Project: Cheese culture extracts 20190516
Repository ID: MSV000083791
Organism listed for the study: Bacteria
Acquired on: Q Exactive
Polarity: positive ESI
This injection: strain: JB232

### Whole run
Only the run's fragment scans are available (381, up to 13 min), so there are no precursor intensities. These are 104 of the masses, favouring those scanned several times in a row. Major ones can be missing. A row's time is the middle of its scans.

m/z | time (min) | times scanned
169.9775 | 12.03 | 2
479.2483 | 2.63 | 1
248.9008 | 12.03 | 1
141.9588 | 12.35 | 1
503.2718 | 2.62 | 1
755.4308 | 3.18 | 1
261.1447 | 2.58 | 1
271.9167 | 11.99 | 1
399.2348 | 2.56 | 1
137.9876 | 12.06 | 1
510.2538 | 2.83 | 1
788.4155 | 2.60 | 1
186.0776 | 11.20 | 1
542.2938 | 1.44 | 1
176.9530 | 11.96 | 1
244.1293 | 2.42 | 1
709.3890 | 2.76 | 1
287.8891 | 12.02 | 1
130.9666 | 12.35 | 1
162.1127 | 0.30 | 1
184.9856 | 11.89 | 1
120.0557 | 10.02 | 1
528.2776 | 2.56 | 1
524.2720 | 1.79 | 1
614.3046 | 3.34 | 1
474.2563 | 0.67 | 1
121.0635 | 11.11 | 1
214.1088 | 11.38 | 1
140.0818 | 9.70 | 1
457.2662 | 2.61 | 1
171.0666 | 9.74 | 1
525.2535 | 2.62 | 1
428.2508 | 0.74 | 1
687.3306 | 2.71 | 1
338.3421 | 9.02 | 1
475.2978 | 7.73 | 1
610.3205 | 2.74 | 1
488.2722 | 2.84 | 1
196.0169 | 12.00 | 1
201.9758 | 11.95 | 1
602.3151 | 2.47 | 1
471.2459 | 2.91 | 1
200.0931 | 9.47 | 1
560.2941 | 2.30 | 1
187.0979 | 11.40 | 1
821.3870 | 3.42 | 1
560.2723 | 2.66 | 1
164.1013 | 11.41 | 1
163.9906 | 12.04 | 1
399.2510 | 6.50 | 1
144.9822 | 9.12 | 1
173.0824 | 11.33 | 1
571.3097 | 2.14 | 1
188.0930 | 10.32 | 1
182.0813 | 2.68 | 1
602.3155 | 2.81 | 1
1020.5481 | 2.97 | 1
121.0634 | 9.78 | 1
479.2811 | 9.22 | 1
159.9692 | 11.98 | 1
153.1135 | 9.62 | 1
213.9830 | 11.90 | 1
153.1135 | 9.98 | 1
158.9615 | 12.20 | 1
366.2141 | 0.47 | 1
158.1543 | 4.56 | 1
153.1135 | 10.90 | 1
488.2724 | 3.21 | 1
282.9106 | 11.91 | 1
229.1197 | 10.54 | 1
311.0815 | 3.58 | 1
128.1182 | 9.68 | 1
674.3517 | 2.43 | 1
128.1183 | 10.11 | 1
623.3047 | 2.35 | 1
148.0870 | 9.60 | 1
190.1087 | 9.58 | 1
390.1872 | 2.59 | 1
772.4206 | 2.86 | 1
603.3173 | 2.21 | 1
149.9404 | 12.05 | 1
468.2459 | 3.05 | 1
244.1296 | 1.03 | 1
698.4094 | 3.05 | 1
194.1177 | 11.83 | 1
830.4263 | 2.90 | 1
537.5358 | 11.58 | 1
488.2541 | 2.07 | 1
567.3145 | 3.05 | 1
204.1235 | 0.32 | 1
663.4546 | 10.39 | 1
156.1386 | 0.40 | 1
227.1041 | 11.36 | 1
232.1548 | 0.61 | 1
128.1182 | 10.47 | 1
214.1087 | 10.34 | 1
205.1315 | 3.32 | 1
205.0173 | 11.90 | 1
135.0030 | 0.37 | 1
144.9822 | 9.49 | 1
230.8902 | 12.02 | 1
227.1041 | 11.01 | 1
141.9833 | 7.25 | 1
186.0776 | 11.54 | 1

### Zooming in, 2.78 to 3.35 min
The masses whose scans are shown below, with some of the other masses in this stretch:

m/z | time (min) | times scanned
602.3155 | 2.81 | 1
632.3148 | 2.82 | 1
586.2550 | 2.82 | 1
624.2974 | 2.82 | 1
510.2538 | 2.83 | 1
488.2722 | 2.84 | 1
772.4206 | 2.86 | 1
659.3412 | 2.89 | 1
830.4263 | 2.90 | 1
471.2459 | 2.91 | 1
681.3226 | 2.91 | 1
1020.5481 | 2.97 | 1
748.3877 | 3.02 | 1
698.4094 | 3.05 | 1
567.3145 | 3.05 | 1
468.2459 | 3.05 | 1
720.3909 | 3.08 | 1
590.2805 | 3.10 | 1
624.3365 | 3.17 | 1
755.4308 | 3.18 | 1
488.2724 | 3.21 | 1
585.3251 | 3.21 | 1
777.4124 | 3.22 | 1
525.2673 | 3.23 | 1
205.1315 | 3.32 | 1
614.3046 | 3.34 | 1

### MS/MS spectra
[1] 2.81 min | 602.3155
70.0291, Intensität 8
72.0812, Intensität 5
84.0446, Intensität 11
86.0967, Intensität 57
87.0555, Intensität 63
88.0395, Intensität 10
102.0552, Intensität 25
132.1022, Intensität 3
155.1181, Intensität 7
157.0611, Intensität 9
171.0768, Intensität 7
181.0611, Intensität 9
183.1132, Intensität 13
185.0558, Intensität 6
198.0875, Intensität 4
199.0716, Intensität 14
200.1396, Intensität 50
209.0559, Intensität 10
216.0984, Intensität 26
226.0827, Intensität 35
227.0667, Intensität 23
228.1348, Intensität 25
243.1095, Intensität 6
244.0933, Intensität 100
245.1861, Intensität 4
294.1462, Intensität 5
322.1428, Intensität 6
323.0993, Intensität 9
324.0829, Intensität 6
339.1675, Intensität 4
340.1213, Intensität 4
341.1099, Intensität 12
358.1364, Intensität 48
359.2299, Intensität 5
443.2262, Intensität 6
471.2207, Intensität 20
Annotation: Likely formula C25H43N7O10 ([M+H]+, ion C25H44N7O10+). Confidence 1.00.
Peaks:
- 70.0291: C3H4NO+
- 72.0812: C4H10N+
- 84.0446: C4H6NO+
- 86.0967: C5H12N+
- 87.0555: C3H7N2O+
- 88.0395: C3H6NO2+
- 102.0552: C4H8NO2+
- 155.1181: C8H15N2O+
- 157.0611: C6H9N2O3+
- 171.0768: C7H11N2O3+
- 181.0611: C8H9N2O3+
- 183.1132: C9H15N2O2+
- 185.0558: C7H9N2O4+
- 199.0716: C8H11N2O4+
- 200.1396: C9H18N3O2+
- 209.0559: C9H9N2O4+
- 216.0984: C8H14N3O4+
- 226.0827: C9H12N3O4+
- 227.0667: C9H11N2O5+
- 228.1348: C10H18N3O3+
- 243.1095: C9H15N4O4+
- 244.0933: C9H14N3O5+
- 245.1861: C12H25N2O3+
- 323.0993: C13H15N4O6+
- 324.0829: C13H14N3O7+
- 340.1213: C8H18N7O8+
- 341.1099: C13H17N4O7+
- 358.1364: C13H20N5O7+
- 359.2299: C16H31N4O5+
- 443.2262: C18H31N6O7+
- 471.2207: C19H31N6O8+

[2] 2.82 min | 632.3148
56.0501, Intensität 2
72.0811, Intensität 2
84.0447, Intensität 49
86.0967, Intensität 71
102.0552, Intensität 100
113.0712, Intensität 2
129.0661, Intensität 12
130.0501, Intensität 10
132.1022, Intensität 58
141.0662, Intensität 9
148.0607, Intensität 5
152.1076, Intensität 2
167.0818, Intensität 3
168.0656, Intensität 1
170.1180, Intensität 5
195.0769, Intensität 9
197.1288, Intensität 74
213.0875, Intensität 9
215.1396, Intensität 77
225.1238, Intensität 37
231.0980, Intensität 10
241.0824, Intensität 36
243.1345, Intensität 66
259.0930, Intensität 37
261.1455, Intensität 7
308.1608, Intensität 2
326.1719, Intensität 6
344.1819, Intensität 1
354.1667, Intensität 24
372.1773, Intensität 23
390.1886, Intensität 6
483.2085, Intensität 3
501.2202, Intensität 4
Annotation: Likely formula C27H45N5O12 ([M+H]+, ion C27H46N5O12+). Confidence 0.99. Class: Carboxylic acids and derivatives.
Peaks:
- 84.0447: C4H6NO+
- 86.0967: C5H12N+
- 102.0552: C4H8NO2+
- 129.0661: C5H9N2O2+
- 130.0501: C5H8NO3+
- 132.1022: C6H14NO2+
- 141.0662: C6H9N2O2+
- 148.0607: C5H10NO4+
- 170.1180: C9H16NO2+
- 195.0769: C9H11N2O3+
- 197.1288: C10H17N2O2+
- 213.0875: C9H13N2O4+
- 215.1396: C10H19N2O3+
- 225.1238: C11H17N2O3+
- 231.0980: C9H15N2O5+
- 241.0824: C10H13N2O5+
- 243.1345: C11H19N2O4+
- 259.0930: C10H15N2O6+
- 261.1455: C11H21N2O5+
- 326.1719: C15H24N3O5+
- 354.1667: C16H24N3O6+
- 372.1773: C16H26N3O7+
- 390.1886: C16H28N3O8+

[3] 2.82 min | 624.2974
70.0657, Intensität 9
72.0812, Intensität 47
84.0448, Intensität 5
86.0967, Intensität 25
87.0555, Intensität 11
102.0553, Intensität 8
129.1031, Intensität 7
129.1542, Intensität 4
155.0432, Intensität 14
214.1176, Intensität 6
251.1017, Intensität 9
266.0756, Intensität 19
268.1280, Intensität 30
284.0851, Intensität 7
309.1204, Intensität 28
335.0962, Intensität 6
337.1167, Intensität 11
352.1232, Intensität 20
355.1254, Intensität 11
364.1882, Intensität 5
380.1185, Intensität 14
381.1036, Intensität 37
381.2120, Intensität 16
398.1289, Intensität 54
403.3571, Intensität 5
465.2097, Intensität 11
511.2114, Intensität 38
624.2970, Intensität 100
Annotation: Elutes with scan 1, and the two masses fit one molecule, C25H43N7O10, as [M+H]+ there and [M+Na]+ here. So this ion is probably C25H43N7NaO10+.
Peaks:
- 70.0657: C4H8N+
- 72.0812: C4H10N+
- 84.0448: C4H6NO+
- 86.0967: C5H12N+
- 87.0555: C3H7N2O+
- 102.0553: C4H8NO2+
- 129.1031: C6H13N2O+
- 155.0432: C4H8N2NaO3+
- 309.1204: C13H17N4O5+
- 355.1254: C14H19N4O7+
- 380.1185: C13H19N5NaO7+
- 398.1289: C13H21N5NaO8+
- 624.2970: C25H43N7NaO10+ (precursor)

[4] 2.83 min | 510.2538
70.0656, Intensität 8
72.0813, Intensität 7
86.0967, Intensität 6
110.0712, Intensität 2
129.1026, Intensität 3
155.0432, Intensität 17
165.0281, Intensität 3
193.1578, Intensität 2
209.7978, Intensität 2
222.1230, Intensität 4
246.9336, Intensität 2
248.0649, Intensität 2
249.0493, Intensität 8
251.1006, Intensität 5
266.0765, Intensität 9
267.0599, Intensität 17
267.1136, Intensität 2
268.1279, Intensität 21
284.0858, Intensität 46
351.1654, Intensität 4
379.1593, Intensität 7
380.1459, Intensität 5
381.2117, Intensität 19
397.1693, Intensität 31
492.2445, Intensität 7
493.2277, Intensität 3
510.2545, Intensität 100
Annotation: Likely formula C21H37N5O8 ([M+Na]+, ion C21H37N5NaO8+). Confidence 0.98.
Peaks:
- 70.0656: C4H8N+
- 72.0813: C4H10N+
- 86.0967: C5H12N+
- 110.0712: C5H8N3+
- 129.1026: C6H13N2O+
- 155.0432: C4H8N2NaO3+
- 165.0281: C5H6N2NaO3+
- 248.0649: C9H11N3NaO4+
- 249.0493: C9H10N2NaO5+
- 251.1006: C10H16N2NaO4+
- 266.0765: C11H15NaO6+•
- 267.0599: C9H12N2NaO6+
- 267.1136: C16H15N2O2+
- 268.1279: C10H19N3NaO4+
- 284.0858: C9H15N3NaO6+
- 351.1654: C14H24N4NaO5+
- 379.1593: C15H24N4NaO6+
- 381.2117: C16H30N4NaO5+
- 397.1693: C15H26N4NaO7+
- 492.2445: C21H35N5NaO7+ (loss of H2O)
- 493.2277: C21H34N4NaO8+ (loss of NH3)
- 510.2545: C21H37N5NaO8+ (precursor)

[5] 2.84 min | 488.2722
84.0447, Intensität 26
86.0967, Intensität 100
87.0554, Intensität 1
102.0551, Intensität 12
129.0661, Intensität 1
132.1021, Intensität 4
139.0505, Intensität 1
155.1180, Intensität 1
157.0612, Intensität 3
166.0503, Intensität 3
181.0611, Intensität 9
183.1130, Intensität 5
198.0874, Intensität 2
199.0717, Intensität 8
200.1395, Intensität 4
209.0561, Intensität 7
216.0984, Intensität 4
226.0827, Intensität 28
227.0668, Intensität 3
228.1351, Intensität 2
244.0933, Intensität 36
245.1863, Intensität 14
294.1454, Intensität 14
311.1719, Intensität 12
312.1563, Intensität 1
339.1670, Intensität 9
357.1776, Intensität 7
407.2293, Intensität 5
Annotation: Comes out with scan 4, and together they fit one molecule, C21H37N5O8, as [M+Na]+ there and [M+H]+ here. The ion is then C21H38N5O8+.
Peaks:
- 84.0447: C4H6NO+
- 86.0967: C5H12N+
- 102.0551: C4H8NO2+
- 132.1021: C6H14NO2+
- 181.0611: C8H9N2O3+
- 183.1130: C9H15N2O2+
- 199.0717: C8H11N2O4+
- 209.0561: C9H9N2O4+
- 216.0984: C8H14N3O4+
- 226.0827: C9H12N3O4+
- 244.0933: C9H14N3O5+
- 245.1863: C12H25N2O3+
- 294.1454: C14H20N3O4+
- 311.1719: C14H23N4O4+
- 339.1670: C15H23N4O5+
- 357.1776: C15H25N4O6+
- 407.2293: C20H31N4O5+

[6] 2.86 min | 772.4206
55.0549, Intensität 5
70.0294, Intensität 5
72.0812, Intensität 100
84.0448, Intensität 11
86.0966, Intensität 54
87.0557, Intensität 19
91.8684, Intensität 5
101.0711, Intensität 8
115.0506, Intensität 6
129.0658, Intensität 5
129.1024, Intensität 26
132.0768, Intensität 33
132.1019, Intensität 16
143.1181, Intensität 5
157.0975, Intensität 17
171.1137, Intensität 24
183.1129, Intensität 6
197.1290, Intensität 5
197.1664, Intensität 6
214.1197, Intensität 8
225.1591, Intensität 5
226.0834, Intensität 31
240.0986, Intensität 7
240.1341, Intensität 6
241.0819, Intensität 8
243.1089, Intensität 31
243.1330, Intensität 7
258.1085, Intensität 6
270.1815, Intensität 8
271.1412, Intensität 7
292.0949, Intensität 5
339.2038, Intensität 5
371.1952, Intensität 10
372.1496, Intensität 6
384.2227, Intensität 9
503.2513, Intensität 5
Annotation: Likely formula C33H57N9O12 ([M+H]+, ion C33H58N9O12+). Confidence 0.92.
Peaks:
- 55.0549: C4H7+
- 70.0294: C3H4NO+
- 72.0812: C4H10N+
- 84.0448: C4H6NO+
- 86.0966: C5H12N+
- 87.0557: C3H7N2O+
- 101.0711: C4H9N2O+
- 115.0506: C4H7N2O2+
- 129.0658: C5H9N2O2+
- 129.1024: C6H13N2O+
- 132.0768: C4H10N3O2+
- 132.1019: C6H14NO2+
- 143.1181: C7H15N2O+
- 157.0975: C7H13N2O2+
- 171.1137: C8H15N2O2+
- 183.1129: C9H15N2O2+
- 197.1290: C10H17N2O2+
- 214.1197: C9H16N3O3+
- 240.0986: C10H14N3O4+
- 240.1341: C11H18N3O3+
- 241.0819: C10H13N2O5+
- 258.1085: C10H16N3O5+
- 270.1815: C13H24N3O3+
- 292.0949: C14H10N7O+
- 371.1952: C17H23N8O2+
- 384.2227: C16H34NO9+

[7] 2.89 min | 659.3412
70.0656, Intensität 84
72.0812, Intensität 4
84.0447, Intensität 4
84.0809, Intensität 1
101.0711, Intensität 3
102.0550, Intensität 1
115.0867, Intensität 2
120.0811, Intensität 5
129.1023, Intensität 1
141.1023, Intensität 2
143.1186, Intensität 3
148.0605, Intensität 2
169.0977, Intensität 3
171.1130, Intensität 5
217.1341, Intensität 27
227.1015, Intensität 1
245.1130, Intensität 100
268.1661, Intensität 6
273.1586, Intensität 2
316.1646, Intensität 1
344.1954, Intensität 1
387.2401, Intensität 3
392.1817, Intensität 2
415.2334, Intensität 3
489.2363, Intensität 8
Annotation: [M+H]+ of C32H46N6O9; probably CC(NC(=O)C(N)C(C)C)C(=O)N1CCCC1C(=O)NC(Cc1ccccc1)C(=O)N1CCCC1C(=O)NC(CCC(=O)O)C(=O)O or a near isomer. Confidence 0.74.
Peaks:
- 70.0656: C4H8N+
- 72.0812: C4H10N+
- 120.0811: C8H10N+
- 171.1130: C8H15N2O2+
- 217.1341: C13H17N2O+
- 245.1130: C10H17N2O5+
- 268.1661: C13H22N3O3+
- 489.2363: C24H33N4O7+

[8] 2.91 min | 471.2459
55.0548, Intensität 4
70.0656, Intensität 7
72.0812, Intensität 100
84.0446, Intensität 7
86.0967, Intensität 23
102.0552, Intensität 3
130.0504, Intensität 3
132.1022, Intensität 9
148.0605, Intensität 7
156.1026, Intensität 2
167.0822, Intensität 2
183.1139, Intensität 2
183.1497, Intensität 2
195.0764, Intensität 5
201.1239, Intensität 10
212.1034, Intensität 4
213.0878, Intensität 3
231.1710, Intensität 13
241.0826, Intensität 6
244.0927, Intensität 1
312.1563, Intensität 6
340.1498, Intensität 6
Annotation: Composition C21H35N4O8+; not identified further. Confidence 1.00.
Peaks:
- 55.0548: C4H7+
- 70.0656: C4H8N+
- 72.0812: C4H10N+
- 84.0446: C4H6NO+
- 86.0967: C5H12N+
- 132.1022: C6H14NO2+
- 148.0605: C5H10NO4+
- 195.0764: C9H11N2O3+
- 201.1239: C9H17N2O3+
- 212.1034: C9H14N3O3+
- 231.1710: C11H23N2O3+
- 241.0826: C10H13N2O5+
- 312.1563: C14H22N3O5+
- 340.1498: C15H22N3O6+

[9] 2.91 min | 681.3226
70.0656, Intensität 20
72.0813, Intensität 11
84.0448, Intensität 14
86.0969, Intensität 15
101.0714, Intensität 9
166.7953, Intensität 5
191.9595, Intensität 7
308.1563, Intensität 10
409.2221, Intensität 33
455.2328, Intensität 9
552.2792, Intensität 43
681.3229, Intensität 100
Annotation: Comes out with scan 7, and together they fit one molecule, C32H46N6O9, as [M+H]+ there and [M+Na]+ here. So this ion is probably C32H46N6NaO9+.
Candidates for C32H46N6O9 [M+Na]+, with the chance of each:
- CC(NC(=O)C(N)C(C)C)C(=O)N1CCCC1C(=O)NC(Cc1ccccc1)C(=O)N1CCCC1C(=O)NC(CCC(=O)O)C(=O)O (0.23)
- CC(NC(=O)C1CCCN1C(=O)C(N)C(C)C)C(=O)NC(Cc1ccccc1)C(=O)N1CCCC1C(=O)NC(CCC(=O)O)C(=O)O (in silico) (0.06)
- not listed (0.71)
Peaks:
- 70.0656: C4H8N+
- 72.0813: C4H10N+
- 84.0448: C4H6NO+
- 86.0969: C5H12N+
- 101.0714: C4H9N2O+
- 308.1563: C10H22N5O6+
- 552.2792: C27H39N5NaO6+
- 681.3229: C32H46N6NaO9+ (precursor)

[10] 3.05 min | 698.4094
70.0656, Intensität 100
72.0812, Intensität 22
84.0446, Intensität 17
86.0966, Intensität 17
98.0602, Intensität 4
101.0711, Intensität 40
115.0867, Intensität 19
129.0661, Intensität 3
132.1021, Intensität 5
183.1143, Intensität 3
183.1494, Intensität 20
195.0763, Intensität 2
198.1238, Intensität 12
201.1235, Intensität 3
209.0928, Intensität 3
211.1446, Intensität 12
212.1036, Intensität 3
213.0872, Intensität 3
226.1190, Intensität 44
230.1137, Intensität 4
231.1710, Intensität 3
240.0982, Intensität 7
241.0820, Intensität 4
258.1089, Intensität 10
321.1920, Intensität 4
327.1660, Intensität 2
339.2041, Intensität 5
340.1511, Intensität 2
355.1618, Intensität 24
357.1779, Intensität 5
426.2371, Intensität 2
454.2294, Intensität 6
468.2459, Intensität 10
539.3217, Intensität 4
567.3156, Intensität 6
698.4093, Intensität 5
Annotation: Likely formula C32H55N7O10 ([M+H]+, ion C32H56N7O10+). Confidence 0.97.
Peaks:
- 70.0656: C4H8N+
- 72.0812: C4H10N+
- 84.0446: C4H6NO+
- 86.0966: C5H12N+
- 101.0711: C4H9N2O+
- 115.0867: C5H11N2O+
- 132.1021: C6H14NO2+
- 183.1494: C10H19N2O+
- 198.1238: C9H16N3O2+
- 211.1446: C11H19N2O2+
- 226.1190: C10H16N3O3+
- 240.0982: C10H14N3O4+
- 241.0820: C10H13N2O5+
- 258.1089: C10H16N3O5+
- 339.2041: C16H27N4O4+
- 355.1618: C15H23N4O6+
- 357.1779: C15H25N4O6+
- 454.2294: C20H32N5O7+
- 468.2459: C21H34N5O7+
- 698.4093: C32H56N7O10+ (precursor)

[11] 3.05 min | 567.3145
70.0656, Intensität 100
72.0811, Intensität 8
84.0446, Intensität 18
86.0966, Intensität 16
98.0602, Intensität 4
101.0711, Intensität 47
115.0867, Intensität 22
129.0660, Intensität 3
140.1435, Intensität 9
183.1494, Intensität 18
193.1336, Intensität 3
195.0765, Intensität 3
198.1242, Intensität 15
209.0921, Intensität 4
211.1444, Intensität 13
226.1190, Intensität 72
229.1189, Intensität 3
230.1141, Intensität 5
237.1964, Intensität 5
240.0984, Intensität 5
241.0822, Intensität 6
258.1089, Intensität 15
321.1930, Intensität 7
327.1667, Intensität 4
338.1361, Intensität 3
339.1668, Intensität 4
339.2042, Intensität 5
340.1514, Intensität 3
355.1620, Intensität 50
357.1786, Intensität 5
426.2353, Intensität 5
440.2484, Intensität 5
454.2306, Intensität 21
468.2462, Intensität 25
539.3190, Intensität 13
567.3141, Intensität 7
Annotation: Likely formula C26H42N6O8 ([M+H]+, ion C26H43N6O8+). Confidence 0.99.
Peaks:
- 70.0656: C4H8N+
- 72.0811: C4H10N+
- 84.0446: C4H6NO+
- 86.0966: C5H12N+
- 101.0711: C4H9N2O+
- 115.0867: C5H11N2O+
- 140.1435: C9H18N+
- 183.1494: C10H19N2O+
- 198.1242: C9H16N3O2+
- 209.0921: C10H13N2O3+
- 211.1444: C11H19N2O2+
- 226.1190: C10H16N3O3+
- 230.1141: C9H16N3O4+
- 237.1964: C14H25N2O+
- 240.0984: C10H14N3O4+
- 241.0822: C10H13N2O5+
- 258.1089: C10H16N3O5+
- 321.1930: C16H25N4O3+
- 327.1667: C14H23N4O5+
- 339.2042: C16H27N4O4+
- 355.1620: C15H23N4O6+
- 426.2353: C19H32N5O6+
- 454.2306: C20H32N5O7+
- 468.2462: C21H34N5O7+ (loss of C5H9NO)
- 539.3190: C25H43N6O7+ (loss of CO)
- 567.3141: C26H43N6O8+ (precursor)

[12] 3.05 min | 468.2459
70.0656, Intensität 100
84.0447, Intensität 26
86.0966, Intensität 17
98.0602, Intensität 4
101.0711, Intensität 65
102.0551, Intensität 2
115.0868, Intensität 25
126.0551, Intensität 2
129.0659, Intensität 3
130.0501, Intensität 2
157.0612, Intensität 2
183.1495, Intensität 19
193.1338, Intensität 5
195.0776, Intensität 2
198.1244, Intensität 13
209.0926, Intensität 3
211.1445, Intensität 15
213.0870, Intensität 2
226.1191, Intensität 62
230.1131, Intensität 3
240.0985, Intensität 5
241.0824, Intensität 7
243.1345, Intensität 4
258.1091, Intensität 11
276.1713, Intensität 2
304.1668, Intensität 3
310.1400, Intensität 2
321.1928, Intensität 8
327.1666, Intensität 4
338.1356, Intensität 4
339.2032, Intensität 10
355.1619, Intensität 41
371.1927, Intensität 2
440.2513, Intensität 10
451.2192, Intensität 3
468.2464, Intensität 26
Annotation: Likely formula C21H33N5O7 ([M+H]+, ion C21H34N5O7+). Confidence 0.99. Class: Carboxylic acids and derivatives.
Peaks:
- 70.0656: C4H8N+
- 84.0447: C4H6NO+
- 86.0966: C5H12N+
- 101.0711: C4H9N2O+
- 115.0868: C5H11N2O+
- 183.1495: C10H19N2O+
- 193.1338: C11H17N2O+
- 198.1244: C9H16N3O2+
- 211.1445: C11H19N2O2+
- 226.1191: C10H16N3O3+
- 240.0985: C10H14N3O4+
- 241.0824: C10H13N2O5+
- 258.1091: C10H16N3O5+
- 321.1928: C16H25N4O3+
- 339.2032: C16H27N4O4+
- 355.1619: C15H23N4O6+
- 440.2513: C20H34N5O6+ (loss of CO)
- 468.2464: C21H34N5O7+ (precursor)

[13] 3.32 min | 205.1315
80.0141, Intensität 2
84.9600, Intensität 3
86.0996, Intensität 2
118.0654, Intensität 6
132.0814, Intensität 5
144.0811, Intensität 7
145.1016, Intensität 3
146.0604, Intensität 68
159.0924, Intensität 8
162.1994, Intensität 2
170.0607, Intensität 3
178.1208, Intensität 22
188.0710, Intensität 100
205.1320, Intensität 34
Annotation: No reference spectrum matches. No formula scored well. Precursor loses HCN to 178.1208. By mass alone: 159.0924 C10H11N2+.

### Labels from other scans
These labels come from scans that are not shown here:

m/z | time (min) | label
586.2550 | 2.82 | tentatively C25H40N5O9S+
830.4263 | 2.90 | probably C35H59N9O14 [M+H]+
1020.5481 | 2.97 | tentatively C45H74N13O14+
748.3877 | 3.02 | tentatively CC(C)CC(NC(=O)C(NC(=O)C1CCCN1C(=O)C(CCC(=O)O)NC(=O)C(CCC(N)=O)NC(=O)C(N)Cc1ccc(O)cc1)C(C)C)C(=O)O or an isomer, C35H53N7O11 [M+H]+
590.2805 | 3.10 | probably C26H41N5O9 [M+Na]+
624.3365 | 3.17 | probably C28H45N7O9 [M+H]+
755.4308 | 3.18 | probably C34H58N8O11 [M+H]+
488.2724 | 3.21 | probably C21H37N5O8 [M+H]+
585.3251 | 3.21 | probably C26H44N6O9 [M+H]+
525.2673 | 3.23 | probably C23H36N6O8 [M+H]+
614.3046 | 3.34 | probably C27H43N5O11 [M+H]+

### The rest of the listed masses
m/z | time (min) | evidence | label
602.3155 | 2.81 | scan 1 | probably C25H43N7O10 [M+H]+
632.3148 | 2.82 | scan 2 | probably C27H45N5O12 [M+H]+
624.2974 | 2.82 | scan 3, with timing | probably [M+Na]+ of the molecule that gives 602.3155 (C25H43N7O10)
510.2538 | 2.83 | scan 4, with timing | probably [M+Na]+ of the molecule that gives 488.2722 (C21H37N5O8)
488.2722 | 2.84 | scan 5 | probably C21H37N5O8 [M+H]+
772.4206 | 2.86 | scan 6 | probably C33H57N9O12 [M+H]+
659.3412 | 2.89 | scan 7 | likely CC(NC(=O)C(N)C(C)C)C(=O)N1CCCC1C(=O)NC(Cc1ccccc1)C(=O)N1CCCC1C(=O)NC(CCC(=O)O)C(=O)O or an isomer, C32H46N6O9 [M+H]+
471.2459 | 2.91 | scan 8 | C21H35N4O8+
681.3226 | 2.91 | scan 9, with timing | probably [M+Na]+ of the molecule that gives 659.3412 (C32H46N6O9)
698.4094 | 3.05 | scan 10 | probably C32H55N7O10 [M+H]+
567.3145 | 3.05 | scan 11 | probably C26H42N6O8 [M+H]+
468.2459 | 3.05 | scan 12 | probably C21H33N5O7 [M+H]+
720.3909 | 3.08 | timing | probably [M+Na]+ of the molecule that gives 698.4094 (C32H55N7O10)
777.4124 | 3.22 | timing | probably [M+Na]+ of the molecule that gives 755.4308 (C34H58N8O11)
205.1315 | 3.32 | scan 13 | unlabelled

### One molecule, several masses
- At 2.81 min, 2 masses probably come from one molecule, C25H43N7O10: 602.3155 [M+H]+ and 624.2974 [M+Na]+.
- At 2.84 min, 2 masses probably come from one molecule, C21H37N5O8: 488.2722 [M+H]+ and 510.2538 [M+Na]+.
- At 2.89 min, 2 masses probably come from one molecule, likely CC(NC(=O)C(N)C(C)C)C(=O)N1CCCC1C(=O)NC(Cc1ccccc1)C(=O)N1CCCC1C(=O)NC(CCC(=O)O)C(=O)O or an isomer (C32H46N6O9): 659.3412 [M+H]+ and 681.3226 [M+Na]+.
- At 3.05 min, 2 masses probably come from one molecule, C32H55N7O10: 698.4094 [M+H]+ and 720.3909 [M+Na]+.
- At 3.18 min, 2 masses probably come from one molecule, C34H58N8O11: 755.4308 [M+H]+ and 777.4124 [M+Na]+.